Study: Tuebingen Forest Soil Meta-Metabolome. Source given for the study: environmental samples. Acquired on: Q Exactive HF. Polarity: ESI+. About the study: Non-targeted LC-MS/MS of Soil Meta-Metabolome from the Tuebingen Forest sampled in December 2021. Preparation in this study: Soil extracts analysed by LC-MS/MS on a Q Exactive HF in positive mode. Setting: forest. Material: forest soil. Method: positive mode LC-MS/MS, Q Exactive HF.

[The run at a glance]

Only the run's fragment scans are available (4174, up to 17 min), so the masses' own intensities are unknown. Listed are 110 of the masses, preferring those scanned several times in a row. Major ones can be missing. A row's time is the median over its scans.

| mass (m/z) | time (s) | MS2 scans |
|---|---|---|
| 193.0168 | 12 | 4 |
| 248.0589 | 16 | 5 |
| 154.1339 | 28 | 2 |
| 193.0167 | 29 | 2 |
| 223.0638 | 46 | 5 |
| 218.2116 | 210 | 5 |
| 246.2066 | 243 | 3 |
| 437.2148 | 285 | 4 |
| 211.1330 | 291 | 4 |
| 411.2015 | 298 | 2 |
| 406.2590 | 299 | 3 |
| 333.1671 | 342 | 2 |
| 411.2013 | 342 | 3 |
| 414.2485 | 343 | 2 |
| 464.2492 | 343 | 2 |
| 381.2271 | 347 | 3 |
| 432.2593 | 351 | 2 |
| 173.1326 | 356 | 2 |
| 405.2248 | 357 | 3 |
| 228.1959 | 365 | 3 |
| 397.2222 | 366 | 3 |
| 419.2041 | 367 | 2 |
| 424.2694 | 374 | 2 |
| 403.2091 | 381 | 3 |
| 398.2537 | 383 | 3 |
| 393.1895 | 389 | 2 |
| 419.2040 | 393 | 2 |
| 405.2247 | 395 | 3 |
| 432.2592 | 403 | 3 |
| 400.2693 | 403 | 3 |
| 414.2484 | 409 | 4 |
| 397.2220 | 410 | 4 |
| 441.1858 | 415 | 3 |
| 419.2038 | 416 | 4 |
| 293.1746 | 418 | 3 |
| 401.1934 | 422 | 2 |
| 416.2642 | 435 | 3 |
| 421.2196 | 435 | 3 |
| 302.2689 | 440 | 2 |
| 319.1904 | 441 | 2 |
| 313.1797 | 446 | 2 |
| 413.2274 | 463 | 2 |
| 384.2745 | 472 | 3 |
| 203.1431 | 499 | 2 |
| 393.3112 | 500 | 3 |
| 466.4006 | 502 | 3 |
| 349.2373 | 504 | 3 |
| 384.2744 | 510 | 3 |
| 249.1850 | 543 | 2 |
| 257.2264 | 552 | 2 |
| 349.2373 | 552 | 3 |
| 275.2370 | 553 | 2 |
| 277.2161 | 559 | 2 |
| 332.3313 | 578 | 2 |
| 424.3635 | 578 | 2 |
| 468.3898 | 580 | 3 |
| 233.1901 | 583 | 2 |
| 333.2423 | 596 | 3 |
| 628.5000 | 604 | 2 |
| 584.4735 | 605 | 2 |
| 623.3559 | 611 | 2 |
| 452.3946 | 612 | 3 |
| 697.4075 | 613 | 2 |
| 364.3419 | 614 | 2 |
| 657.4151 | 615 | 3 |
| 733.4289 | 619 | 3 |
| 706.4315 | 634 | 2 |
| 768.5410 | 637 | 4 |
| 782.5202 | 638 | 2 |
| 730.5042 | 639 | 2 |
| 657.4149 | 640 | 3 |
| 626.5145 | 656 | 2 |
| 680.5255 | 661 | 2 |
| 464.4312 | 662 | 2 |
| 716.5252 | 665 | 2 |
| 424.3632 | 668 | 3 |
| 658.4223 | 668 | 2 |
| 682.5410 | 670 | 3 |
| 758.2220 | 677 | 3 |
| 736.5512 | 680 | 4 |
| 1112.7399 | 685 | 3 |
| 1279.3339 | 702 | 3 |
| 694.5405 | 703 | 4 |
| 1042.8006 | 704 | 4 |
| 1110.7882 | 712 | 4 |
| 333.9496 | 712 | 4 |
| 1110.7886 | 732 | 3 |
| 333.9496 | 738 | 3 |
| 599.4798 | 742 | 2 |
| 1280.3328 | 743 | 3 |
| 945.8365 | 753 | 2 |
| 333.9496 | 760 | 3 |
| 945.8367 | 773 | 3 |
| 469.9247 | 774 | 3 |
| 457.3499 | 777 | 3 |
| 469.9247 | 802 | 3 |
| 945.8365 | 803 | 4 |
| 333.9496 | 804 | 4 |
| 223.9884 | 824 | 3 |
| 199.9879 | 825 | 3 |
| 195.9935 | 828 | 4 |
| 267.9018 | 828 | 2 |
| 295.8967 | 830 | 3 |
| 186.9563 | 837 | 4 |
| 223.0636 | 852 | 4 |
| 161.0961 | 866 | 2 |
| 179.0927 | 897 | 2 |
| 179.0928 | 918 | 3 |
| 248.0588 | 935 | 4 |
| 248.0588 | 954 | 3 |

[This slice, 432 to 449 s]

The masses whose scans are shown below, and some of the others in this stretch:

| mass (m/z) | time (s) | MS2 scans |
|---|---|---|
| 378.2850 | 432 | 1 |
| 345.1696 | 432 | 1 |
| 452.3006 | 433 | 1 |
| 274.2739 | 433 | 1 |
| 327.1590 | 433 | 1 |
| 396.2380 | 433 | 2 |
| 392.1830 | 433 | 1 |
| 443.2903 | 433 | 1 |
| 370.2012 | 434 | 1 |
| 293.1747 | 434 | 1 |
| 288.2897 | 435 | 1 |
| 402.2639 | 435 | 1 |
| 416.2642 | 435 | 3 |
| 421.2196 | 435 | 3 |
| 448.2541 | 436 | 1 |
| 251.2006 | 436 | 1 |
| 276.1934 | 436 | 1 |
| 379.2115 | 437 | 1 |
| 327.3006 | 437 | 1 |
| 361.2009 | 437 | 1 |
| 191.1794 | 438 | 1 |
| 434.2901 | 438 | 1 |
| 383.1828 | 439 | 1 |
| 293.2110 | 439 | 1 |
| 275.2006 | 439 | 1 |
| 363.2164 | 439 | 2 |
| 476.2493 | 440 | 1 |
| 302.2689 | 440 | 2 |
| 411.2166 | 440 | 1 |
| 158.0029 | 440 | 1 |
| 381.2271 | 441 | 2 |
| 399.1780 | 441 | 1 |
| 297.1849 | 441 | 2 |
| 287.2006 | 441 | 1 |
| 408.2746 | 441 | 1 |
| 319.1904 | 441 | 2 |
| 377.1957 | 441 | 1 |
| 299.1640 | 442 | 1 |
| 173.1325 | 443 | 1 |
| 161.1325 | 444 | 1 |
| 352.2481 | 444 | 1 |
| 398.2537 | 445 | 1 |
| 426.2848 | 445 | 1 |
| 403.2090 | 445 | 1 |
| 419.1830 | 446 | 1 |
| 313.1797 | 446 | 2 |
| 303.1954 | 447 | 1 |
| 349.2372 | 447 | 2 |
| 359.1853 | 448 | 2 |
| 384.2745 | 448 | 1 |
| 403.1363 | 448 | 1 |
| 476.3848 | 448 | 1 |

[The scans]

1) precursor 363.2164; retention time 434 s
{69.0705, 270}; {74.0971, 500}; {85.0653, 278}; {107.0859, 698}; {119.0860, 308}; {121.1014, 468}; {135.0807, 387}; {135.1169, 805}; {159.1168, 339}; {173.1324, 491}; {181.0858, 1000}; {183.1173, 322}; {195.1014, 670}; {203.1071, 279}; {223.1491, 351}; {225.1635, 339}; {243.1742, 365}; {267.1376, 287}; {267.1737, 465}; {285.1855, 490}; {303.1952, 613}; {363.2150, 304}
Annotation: Likely formula C21H30O5 ([M+H]+, ion C21H31O5+).
Fragment ions: m/z 69.0705 C5H9+; m/z 85.0653 C5H9O+; m/z 107.0859 C8H11+; m/z 119.0860 C9H11+; m/z 135.0807 C9H11O+; m/z 135.1169 C10H15+; m/z 159.1168 C12H15+; m/z 173.1324 C13H17+; m/z 181.0858 C10H13O3+; m/z 183.1173 C14H15+; m/z 195.1014 C11H15O3+; m/z 203.1071 C13H15O2+; m/z 225.1635 C17H21+; m/z 243.1742 C17H23O+; m/z 267.1376 C18H19O2+; m/z 285.1855 C19H25O2+; m/z 303.1952 C19H27O3+; m/z 363.2150 precursor

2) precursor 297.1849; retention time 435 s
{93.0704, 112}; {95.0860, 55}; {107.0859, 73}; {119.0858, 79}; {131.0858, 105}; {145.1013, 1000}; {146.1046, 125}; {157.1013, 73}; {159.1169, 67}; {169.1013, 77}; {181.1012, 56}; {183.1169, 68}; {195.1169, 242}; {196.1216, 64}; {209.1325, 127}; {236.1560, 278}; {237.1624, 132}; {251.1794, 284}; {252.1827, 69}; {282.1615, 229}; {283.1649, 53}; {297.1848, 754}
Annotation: Composition C20H25O2+; not identified further.
Fragment ions: m/z 93.0704 C7H9+; m/z 95.0860 C7H11+; m/z 107.0859 C8H11+; m/z 119.0858 C9H11+; m/z 131.0858 C10H11+; m/z 145.1013 C11H13+; m/z 157.1013 C12H13+; m/z 159.1169 C12H15+; m/z 169.1013 C13H13+; m/z 181.1012 C14H13+; m/z 183.1169 C14H15+; m/z 195.1169 C15H15+; m/z 209.1325 C16H17+; m/z 236.1560 C18H20+•; m/z 251.1794 C19H23+; m/z 282.1615 C19H22O2+•; m/z 297.1848 precursor

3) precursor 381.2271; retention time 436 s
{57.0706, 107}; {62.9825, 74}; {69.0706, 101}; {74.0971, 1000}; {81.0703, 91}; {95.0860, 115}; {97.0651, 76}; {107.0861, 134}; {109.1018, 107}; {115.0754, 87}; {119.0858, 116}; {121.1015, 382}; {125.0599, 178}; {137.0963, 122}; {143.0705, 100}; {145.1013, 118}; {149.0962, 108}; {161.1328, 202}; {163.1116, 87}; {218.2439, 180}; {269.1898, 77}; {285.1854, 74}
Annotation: Likely formula C21H32O6 ([M+H]+, ion C21H33O6+).
Fragment ions: m/z 57.0706 C4H9+; m/z 69.0706 C5H9+; m/z 81.0703 C6H9+; m/z 95.0860 C7H11+; m/z 97.0651 C6H9O+; m/z 107.0861 C8H11+; m/z 109.1018 C8H13+; m/z 115.0754 C6H11O2+; m/z 119.0858 C9H11+; m/z 125.0599 C7H9O2+; m/z 137.0963 C9H13O+; m/z 143.0705 C7H11O3+; m/z 145.1013 C11H13+; m/z 149.0962 C10H13O+; m/z 161.1328 C12H17+; m/z 163.1116 C11H15O+; m/z 269.1898 C19H25O+; m/z 285.1854 C19H25O2+

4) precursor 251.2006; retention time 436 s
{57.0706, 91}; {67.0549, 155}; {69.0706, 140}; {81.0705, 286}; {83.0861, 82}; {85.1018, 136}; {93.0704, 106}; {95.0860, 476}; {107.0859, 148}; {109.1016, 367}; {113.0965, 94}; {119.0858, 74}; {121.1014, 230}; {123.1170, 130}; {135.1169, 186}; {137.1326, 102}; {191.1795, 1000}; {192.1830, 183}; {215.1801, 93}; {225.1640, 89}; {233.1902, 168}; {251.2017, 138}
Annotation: [M+H]+ of C16H26O2, probably Sclareolide, CC1(C)CCCC2(C)C1CCC1(C)OC(=O)CC12.
Fragment ions: m/z 57.0706 C4H9+; m/z 67.0549 C5H7+; m/z 69.0706 C5H9+; m/z 81.0705 C6H9+; m/z 83.0861 C6H11+; m/z 85.1018 C6H13+; m/z 93.0704 C7H9+; m/z 95.0860 C7H11+; m/z 107.0859 C8H11+; m/z 109.1016 C8H13+; m/z 113.0965 C7H13O+; m/z 119.0858 C9H11+; m/z 123.1170 C9H15+; m/z 135.1169 C10H15+; m/z 137.1326 C10H17+; m/z 191.1795 C14H23+; m/z 215.1801 C16H23+; m/z 233.1902 C16H25O+; m/z 251.2017 precursor
Chance of each structure for C16H26O2 [M+H]+: Sclareolide, CC1(C)CCCC2(C)C1CCC1(C)OC(=O)CC12, p=77%; none of these, p=23%

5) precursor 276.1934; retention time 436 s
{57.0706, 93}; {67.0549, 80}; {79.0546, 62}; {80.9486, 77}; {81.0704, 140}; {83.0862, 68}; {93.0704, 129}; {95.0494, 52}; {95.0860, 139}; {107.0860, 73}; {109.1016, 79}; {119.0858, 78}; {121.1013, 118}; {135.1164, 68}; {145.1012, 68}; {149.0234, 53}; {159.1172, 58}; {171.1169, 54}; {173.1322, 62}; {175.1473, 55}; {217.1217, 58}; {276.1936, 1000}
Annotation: Composition C15H27NNaO2+; not identified further. Another ion of the same compound would help confirm this.
Fragment ions: m/z 57.0706 C4H9+; m/z 67.0549 C5H7+; m/z 79.0546 C6H7+; m/z 81.0704 C6H9+; m/z 83.0862 C6H11+; m/z 93.0704 C7H9+; m/z 95.0494 C6H7O+; m/z 95.0860 C7H11+; m/z 107.0860 C8H11+; m/z 109.1016 C8H13+; m/z 119.0858 C9H11+; m/z 135.1164 C10H15+; m/z 145.1012 C11H13+; m/z 159.1172 C12H15+; m/z 171.1169 C13H15+; m/z 173.1322 C13H17+; m/z 276.1936 precursor

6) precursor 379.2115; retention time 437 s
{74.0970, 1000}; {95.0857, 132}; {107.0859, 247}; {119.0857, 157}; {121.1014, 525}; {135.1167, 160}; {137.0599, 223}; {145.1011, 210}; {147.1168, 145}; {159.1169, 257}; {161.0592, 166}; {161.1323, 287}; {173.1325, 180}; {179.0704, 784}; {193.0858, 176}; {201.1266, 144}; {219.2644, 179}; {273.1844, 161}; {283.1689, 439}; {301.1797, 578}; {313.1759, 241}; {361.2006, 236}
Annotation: Likely formula C21H30O6 ([M+H]+, ion C21H31O6+).
Fragment ions: m/z 95.0857 C7H11+; m/z 107.0859 C8H11+; m/z 119.0857 C9H11+; m/z 135.1167 C10H15+; m/z 137.0599 C8H9O2+; m/z 145.1011 C11H13+; m/z 147.1168 C11H15+; m/z 159.1169 C12H15+; m/z 161.0592 C10H9O2+; m/z 161.1323 C12H17+; m/z 173.1325 C13H17+; m/z 179.0704 C10H11O3+; m/z 193.0858 C11H13O3+; m/z 301.1797 C19H25O3+

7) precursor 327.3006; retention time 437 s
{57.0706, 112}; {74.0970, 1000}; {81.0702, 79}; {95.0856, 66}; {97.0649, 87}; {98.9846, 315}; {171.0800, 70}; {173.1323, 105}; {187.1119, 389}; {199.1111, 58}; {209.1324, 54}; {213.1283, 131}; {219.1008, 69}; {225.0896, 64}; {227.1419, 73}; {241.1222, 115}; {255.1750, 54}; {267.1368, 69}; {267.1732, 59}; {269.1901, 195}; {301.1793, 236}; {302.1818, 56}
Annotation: Best ion formula, uncertain: C19H39N2O2+. Some main peaks are unassigned, so the spectrum may be mixed.

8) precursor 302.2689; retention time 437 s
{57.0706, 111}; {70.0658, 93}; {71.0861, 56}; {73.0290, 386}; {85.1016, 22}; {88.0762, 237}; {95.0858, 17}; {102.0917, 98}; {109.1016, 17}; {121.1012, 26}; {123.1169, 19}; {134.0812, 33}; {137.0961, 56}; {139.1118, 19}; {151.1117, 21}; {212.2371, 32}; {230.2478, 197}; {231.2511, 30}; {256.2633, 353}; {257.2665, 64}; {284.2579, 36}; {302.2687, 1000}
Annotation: Likely formula C17H35NO3 ([M+H]+, ion C17H36NO3+).
Fragment ions: m/z 57.0706 C4H9+; m/z 70.0658 C4H8N+; m/z 71.0861 C5H11+; m/z 73.0290 C3H5O2+; m/z 85.1016 C6H13+; m/z 88.0762 C4H10NO+; m/z 95.0858 C7H11+; m/z 102.0917 C5H12NO+; m/z 109.1016 C8H13+; m/z 123.1169 C9H15+; m/z 134.0812 C5H12NO3+; m/z 137.0961 C9H13O+; m/z 139.1118 C9H15O+; m/z 151.1117 C10H15O+; m/z 212.2371 C14H30N+; m/z 230.2478 C14H32NO+; m/z 256.2633 C16H34NO+; m/z 302.2687 precursor

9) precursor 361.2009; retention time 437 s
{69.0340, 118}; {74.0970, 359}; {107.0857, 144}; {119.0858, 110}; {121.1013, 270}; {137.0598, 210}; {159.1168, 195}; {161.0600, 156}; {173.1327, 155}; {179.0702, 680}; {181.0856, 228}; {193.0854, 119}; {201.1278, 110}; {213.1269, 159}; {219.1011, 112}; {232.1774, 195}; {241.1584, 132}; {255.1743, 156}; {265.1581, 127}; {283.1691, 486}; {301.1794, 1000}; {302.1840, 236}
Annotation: Likely formula C21H28O5 ([M+H]+, ion C21H29O5+).
Fragment ions: m/z 69.0340 C4H5O+; m/z 107.0857 C8H11+; m/z 119.0858 C9H11+; m/z 137.0598 C8H9O2+; m/z 159.1168 C12H15+; m/z 161.0600 C10H9O2+; m/z 173.1327 C13H17+; m/z 179.0702 C10H11O3+; m/z 181.0856 C10H13O3+; m/z 193.0854 C11H13O3+; m/z 201.1278 C14H17O+; m/z 213.1269 C15H17O+; m/z 219.1011 C13H15O3+; m/z 241.1584 C17H21O+; m/z 255.1743 C18H23O+; m/z 283.1691 C19H23O2+

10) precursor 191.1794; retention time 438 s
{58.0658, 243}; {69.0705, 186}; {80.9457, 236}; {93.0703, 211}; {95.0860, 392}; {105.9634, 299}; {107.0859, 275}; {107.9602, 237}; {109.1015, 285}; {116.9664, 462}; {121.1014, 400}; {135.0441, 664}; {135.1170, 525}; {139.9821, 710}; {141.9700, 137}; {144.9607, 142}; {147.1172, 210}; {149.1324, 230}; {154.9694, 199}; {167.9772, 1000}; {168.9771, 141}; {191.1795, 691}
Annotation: Best ion formula, uncertain: C14H23+. Some main peaks are unassigned, so the spectrum may be mixed.

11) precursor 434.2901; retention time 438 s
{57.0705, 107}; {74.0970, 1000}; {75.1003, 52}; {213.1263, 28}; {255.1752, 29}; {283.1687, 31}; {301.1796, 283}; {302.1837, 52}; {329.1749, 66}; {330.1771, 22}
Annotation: Best ion formula, uncertain: C25H40NO5+. This scan alone may not settle the call.
Fragment ions: m/z 57.0705 C4H9+; m/z 74.0970 C4H12N+; m/z 301.1796 C19H25O3+
Chance of each structure for C25H36O5 [M+NH4]+: manoalide, CC(=CCCC1=CCC(C2=CC(=O)OC2O)OC1O)CCC1=C(C)CCCC1(C)C, p=8%; CC(=CCCC(C=O)=CCC(O)C1=CC(=O)OC1O)CCC1=C(C)CCCC1(C)C, p=8%; none of these, p=84%

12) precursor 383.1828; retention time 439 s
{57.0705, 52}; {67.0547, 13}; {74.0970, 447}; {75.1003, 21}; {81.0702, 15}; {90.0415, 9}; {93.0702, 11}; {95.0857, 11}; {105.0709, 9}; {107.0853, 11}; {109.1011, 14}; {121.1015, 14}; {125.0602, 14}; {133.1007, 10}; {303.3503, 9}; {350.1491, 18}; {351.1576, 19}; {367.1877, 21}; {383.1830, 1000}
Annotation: Best ion formula, uncertain: C21H28NaO5+.

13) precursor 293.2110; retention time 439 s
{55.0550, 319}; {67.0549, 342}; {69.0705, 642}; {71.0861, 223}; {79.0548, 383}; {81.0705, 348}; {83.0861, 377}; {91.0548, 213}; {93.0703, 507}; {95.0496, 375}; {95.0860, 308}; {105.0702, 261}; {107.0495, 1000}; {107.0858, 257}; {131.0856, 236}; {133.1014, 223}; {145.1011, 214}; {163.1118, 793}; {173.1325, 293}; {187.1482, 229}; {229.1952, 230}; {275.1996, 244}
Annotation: Likely formula C18H28O3 ([M+H]+, ion C18H29O3+).
Fragment ions: m/z 55.0550 C4H7+; m/z 67.0549 C5H7+; m/z 69.0705 C5H9+; m/z 71.0861 C5H11+; m/z 79.0548 C6H7+; m/z 81.0705 C6H9+; m/z 83.0861 C6H11+; m/z 91.0548 C7H7+; m/z 93.0703 C7H9+; m/z 95.0496 C6H7O+; m/z 95.0860 C7H11+; m/z 105.0702 C8H9+; m/z 107.0495 C7H7O+; m/z 107.0858 C8H11+; m/z 131.0856 C10H11+; m/z 145.1011 C11H13+; m/z 163.1118 C11H15O+; m/z 173.1325 C13H17+; m/z 187.1482 C14H19+; m/z 229.1952 C17H25+
Chance of each structure for C18H28O3 [M+H]+: 10-OPDA, CCC=CCC1C=CC(=O)C1CCCCCCCC(=O)O, p=7%; 8-[5-[(E)-hex-1-enyl]furan-2-yl]octanoic acid, CCCCC=Cc1ccc(CCCCCCCC(=O)O)o1, p=5%; FA 18:4+1O, CCC=CCC1C(=O)C=CC1CCCCCCCC(=O)O, p=4%; none of these, p=84%

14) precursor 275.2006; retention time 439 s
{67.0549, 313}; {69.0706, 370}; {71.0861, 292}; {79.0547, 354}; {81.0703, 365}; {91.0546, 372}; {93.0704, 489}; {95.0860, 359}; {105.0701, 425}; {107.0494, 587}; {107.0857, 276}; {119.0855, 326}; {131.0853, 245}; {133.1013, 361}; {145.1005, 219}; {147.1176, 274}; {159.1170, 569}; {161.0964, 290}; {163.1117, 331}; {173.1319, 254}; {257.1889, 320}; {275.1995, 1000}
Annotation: Comes out with scan 13, and together they fit one molecule, C18H28O3, as [M+H]+ there and [M+H-H2O]+ here. The ion is then C18H27O2+.
Fragment ions: m/z 67.0549 C5H7+; m/z 69.0706 C5H9+; m/z 71.0861 C5H11+; m/z 79.0547 C6H7+; m/z 81.0703 C6H9+; m/z 91.0546 C7H7+; m/z 93.0704 C7H9+; m/z 95.0860 C7H11+; m/z 105.0701 C8H9+; m/z 107.0494 C7H7O+; m/z 107.0857 C8H11+; m/z 119.0855 C9H11+; m/z 131.0853 C10H11+; m/z 145.1005 C11H13+; m/z 147.1176 C11H15+; m/z 159.1170 C12H15+; m/z 161.0964 C11H13O+; m/z 163.1117 C11H15O+; m/z 173.1319 C13H17+; m/z 275.1995 precursor

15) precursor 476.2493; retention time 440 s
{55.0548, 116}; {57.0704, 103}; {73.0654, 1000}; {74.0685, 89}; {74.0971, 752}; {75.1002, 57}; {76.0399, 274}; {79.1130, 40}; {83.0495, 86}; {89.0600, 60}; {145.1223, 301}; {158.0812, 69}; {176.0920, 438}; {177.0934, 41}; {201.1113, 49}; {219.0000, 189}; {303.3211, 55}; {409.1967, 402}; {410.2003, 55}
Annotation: Best ion formula, uncertain: C22H38NO10+.
Fragment ions: m/z 55.0548 C4H7+; m/z 57.0704 C4H9+; m/z 73.0654 C4H9O+; m/z 74.0971 C4H12N+; m/z 76.0399 C2H6NO2+; m/z 83.0495 C5H7O+; m/z 89.0600 C4H9O2+; m/z 145.1223 C8H17O2+; m/z 158.0812 C7H12NO3+; m/z 176.0920 C7H14NO4+

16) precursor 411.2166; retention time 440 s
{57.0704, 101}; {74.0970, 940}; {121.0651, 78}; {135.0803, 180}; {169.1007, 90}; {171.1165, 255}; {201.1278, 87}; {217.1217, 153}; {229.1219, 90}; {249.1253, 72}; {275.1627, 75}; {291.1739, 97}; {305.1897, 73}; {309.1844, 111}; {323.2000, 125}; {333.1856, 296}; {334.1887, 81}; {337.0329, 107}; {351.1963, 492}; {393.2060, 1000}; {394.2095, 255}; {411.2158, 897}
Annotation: Precursor loses H2O to 393.2060, C2H4O2 to 351.1963. Fragments with one fitting formula: 135.0803 C9H11O+, 121.0651 C8H9O+, 74.0970 C4H12N+, 57.0704 C4H9+. No formula scored well. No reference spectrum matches.

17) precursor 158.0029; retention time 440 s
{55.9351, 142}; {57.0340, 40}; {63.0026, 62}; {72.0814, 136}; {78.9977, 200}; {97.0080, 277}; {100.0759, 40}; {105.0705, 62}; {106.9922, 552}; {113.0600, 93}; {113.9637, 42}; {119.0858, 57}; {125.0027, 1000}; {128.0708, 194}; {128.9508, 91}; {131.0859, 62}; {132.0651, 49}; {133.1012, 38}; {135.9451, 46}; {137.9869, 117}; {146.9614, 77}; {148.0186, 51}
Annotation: No formula scored well. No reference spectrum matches.

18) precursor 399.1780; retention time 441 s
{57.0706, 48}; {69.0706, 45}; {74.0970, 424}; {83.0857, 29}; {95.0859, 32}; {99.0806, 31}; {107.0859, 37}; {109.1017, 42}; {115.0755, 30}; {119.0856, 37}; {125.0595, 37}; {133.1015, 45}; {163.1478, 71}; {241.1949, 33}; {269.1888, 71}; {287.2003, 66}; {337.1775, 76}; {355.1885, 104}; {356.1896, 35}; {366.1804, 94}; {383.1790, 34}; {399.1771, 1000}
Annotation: Composition C21H28NaO6+; not identified further. Another ion of the same compound would help confirm this.
Fragment ions: m/z 57.0706 C4H9+; m/z 69.0706 C5H9+; m/z 83.0857 C6H11+; m/z 95.0859 C7H11+; m/z 99.0806 C6H11O+; m/z 107.0859 C8H11+; m/z 109.1017 C8H13+; m/z 115.0755 C6H11O2+; m/z 119.0856 C9H11+; m/z 125.0595 C7H9O2+; m/z 163.1478 C12H19+; m/z 241.1949 C18H25+; m/z 269.1888 C17H26NaO+; m/z 287.2003 C19H27O2+; m/z 337.1775 C20H26NaO3+; m/z 355.1885 C20H28NaO4+; m/z 399.1771 precursor

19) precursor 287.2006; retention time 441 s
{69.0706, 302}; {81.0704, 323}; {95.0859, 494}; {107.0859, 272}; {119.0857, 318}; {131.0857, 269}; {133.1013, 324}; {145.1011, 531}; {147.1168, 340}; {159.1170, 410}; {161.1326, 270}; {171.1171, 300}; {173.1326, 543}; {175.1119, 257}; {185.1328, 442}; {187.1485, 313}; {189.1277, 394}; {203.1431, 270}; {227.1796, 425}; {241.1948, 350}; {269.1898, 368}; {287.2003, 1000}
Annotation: Composition C19H27O2+; not identified further.
Fragment ions: m/z 69.0706 C5H9+; m/z 81.0704 C6H9+; m/z 95.0859 C7H11+; m/z 107.0859 C8H11+; m/z 119.0857 C9H11+; m/z 131.0857 C10H11+; m/z 145.1011 C11H13+; m/z 147.1168 C11H15+; m/z 159.1170 C12H15+; m/z 161.1326 C12H17+; m/z 171.1171 C13H15+; m/z 173.1326 C13H17+; m/z 175.1119 C12H15O+; m/z 185.1328 C14H17+; m/z 187.1485 C14H19+; m/z 189.1277 C13H17O+; m/z 203.1431 C14H19O+; m/z 227.1796 C17H23+; m/z 241.1948 C18H25+; m/z 269.1898 C19H25O+; m/z 287.2003 precursor

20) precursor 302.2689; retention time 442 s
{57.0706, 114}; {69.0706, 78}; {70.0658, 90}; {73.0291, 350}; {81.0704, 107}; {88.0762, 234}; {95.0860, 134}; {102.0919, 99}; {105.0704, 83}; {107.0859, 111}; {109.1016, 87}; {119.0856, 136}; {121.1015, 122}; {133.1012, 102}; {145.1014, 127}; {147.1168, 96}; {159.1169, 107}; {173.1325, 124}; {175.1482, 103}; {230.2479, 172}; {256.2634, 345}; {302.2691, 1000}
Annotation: Best ion formula, uncertain: C17H36NO3+.
Fragment ions: m/z 57.0706 C4H9+; m/z 69.0706 C5H9+; m/z 70.0658 C4H8N+; m/z 73.0291 C3H5O2+; m/z 81.0704 C6H9+; m/z 88.0762 C4H10NO+; m/z 95.0860 C7H11+; m/z 102.0919 C5H12NO+; m/z 105.0704 C8H9+; m/z 107.0859 C8H11+; m/z 109.1016 C8H13+; m/z 119.0856 C9H11+; m/z 145.1014 C11H13+; m/z 147.1168 C11H15+; m/z 159.1169 C12H15+; m/z 230.2479 C14H32NO+; m/z 256.2634 C16H34NO+; m/z 302.2691 precursor

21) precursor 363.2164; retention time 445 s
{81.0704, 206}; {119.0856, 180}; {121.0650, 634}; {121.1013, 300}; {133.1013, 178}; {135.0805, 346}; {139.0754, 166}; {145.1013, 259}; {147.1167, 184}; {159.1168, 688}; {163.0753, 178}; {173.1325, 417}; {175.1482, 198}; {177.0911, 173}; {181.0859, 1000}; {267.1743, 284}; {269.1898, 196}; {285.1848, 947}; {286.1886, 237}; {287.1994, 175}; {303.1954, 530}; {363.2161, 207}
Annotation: Likely formula C21H30O5 ([M+H]+, ion C21H31O5+).
Fragment ions: m/z 81.0704 C6H9+; m/z 119.0856 C9H11+; m/z 121.0650 C8H9O+; m/z 135.0805 C9H11O+; m/z 139.0754 C8H11O2+; m/z 145.1013 C11H13+; m/z 147.1167 C11H15+; m/z 159.1168 C12H15+; m/z 163.0753 C10H11O2+; m/z 173.1325 C13H17+; m/z 175.1482 C13H19+; m/z 177.0911 C11H13O2+; m/z 181.0859 C10H13O3+; m/z 267.1743 C19H23O+; m/z 269.1898 C19H25O+; m/z 285.1848 C19H25O2+; m/z 303.1954 C19H27O3+; m/z 363.2161 precursor

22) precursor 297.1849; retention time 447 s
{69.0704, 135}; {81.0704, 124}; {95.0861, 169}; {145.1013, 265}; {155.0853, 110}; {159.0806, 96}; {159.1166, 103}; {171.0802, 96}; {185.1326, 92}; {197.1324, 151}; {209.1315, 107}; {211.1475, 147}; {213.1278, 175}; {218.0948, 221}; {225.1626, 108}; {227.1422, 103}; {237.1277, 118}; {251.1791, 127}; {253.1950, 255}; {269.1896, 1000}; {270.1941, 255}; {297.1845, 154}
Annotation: Composition C20H25O2+; not identified further.
Fragment ions: m/z 69.0704 C5H9+; m/z 81.0704 C6H9+; m/z 95.0861 C7H11+; m/z 145.1013 C11H13+; m/z 155.0853 C12H11+; m/z 159.0806 C11H11O+; m/z 159.1166 C12H15+; m/z 171.0802 C12H11O+; m/z 185.1326 C14H17+; m/z 197.1324 C15H17+; m/z 213.1278 C15H17O+; m/z 237.1277 C17H17O+; m/z 251.1791 C19H23+; m/z 253.1950 C19H25+; m/z 269.1896 C19H25O+; m/z 297.1845 precursor
Chance of each structure: CC(C)c1ccc2c(c1)C(=O)CC1C(C)(C(=O)O)CCCC21C as [M+H-H2O]+, p=4%; Momilactone A, C=CC1(C)CCC2C(=CC3OC(=O)C4(C)C(=O)CCC2(C)C34)C1 as [M+H-H2O]+, p=3%; CC(C)c1ccc2c(c1)C(OO)CC1C(C)(C(=O)O)CCCC21C as [M+H-2H2O]+, p=3%; none of these, p=90%

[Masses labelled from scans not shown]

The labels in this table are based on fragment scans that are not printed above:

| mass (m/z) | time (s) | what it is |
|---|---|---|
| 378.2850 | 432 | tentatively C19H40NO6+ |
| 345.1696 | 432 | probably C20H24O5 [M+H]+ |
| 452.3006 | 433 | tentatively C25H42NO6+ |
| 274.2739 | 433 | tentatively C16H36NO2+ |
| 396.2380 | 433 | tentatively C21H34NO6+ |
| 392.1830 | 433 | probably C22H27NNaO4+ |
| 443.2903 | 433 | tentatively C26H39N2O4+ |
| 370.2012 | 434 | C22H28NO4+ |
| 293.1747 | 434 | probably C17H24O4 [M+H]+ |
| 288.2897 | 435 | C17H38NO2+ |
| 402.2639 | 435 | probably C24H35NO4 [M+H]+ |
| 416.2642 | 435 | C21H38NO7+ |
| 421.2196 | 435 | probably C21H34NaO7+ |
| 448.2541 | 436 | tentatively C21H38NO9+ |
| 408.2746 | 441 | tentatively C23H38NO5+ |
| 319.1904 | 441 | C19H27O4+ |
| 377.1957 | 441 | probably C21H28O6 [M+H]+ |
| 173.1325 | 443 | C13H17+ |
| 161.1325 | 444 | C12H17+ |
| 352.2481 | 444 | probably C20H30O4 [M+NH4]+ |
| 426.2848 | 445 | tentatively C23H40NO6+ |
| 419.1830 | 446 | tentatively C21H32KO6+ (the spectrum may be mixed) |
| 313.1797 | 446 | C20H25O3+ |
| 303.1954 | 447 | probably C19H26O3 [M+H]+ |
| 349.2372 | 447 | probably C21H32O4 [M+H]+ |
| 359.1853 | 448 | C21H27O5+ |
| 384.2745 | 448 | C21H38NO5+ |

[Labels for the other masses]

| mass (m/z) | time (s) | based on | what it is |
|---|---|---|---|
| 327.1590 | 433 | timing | probably [M+H-H2O]+ of the molecule that gives 345.1696 (C20H24O5) |
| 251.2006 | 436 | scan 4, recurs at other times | likely Sclareolide, C16H26O2 [M+H]+ (perhaps background, or a peak's tail) |
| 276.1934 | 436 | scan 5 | probably C15H27NNaO2+ |
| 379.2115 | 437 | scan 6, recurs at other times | probably C21H30O6 [M+H]+ (perhaps background, or a peak's tail) |
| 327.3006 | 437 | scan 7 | tentatively C19H39N2O2+ (the spectrum may be mixed) |
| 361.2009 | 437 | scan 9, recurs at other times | probably C21H28O5 [M+H]+ (perhaps background, or a peak's tail) |
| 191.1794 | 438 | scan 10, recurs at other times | tentatively C14H23+ (the spectrum may be mixed) (perhaps background, or a peak's tail) |
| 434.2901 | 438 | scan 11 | tentatively C25H40NO5+ |
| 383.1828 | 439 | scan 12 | tentatively C21H28NaO5+ |
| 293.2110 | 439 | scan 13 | probably C18H28O3 [M+H]+ |
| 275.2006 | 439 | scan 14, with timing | probably [M+H-H2O]+ of the molecule that gives 293.2110 (C18H28O3) |
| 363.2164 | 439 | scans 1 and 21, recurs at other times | probably C21H30O5 [M+H]+ (perhaps background, or a peak's tail) |
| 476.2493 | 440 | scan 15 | tentatively C22H38NO10+ |
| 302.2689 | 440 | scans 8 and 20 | probably C17H35NO3 [M+H]+ |
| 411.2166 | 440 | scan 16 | unknown |
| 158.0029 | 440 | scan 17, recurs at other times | unknown (perhaps background, or a peak's tail) |
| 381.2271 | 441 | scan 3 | probably C21H32O6 [M+H]+ |
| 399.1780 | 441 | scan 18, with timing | probably [M+Na]+ of the molecule that gives 377.1957 (C21H28O6) |
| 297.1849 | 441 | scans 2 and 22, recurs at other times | C20H25O2+ (perhaps background, or a peak's tail) |
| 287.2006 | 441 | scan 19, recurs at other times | C19H27O2+ (perhaps background, or a peak's tail) |
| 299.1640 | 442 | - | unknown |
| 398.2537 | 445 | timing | probably [M+NH4]+ of the molecule that gives 381.2271 (C21H32O6) |
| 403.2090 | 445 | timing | probably [M+Na]+ of the molecule that gives 381.2271 (C21H32O6) |
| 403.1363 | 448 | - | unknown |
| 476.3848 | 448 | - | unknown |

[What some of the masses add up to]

- At 432 s, 2 masses probably come from one molecule, C20H24O5: 345.1696 [M+H]+ and 327.1590 [M+H-H2O]+.
- At 439 s, 2 masses probably come from one molecule, C18H28O3: 293.2110 [M+H]+ and 275.2006 [M+H-H2O]+.
- At 441 s, 3 masses probably come from one molecule, C21H32O6: 381.2271 [M+H]+, 403.2090 [M+Na]+ and 398.2537 [M+NH4]+.
- At 441 s, 2 masses probably come from one molecule, C21H28O6: 377.1957 [M+H]+ and 399.1780 [M+Na]+.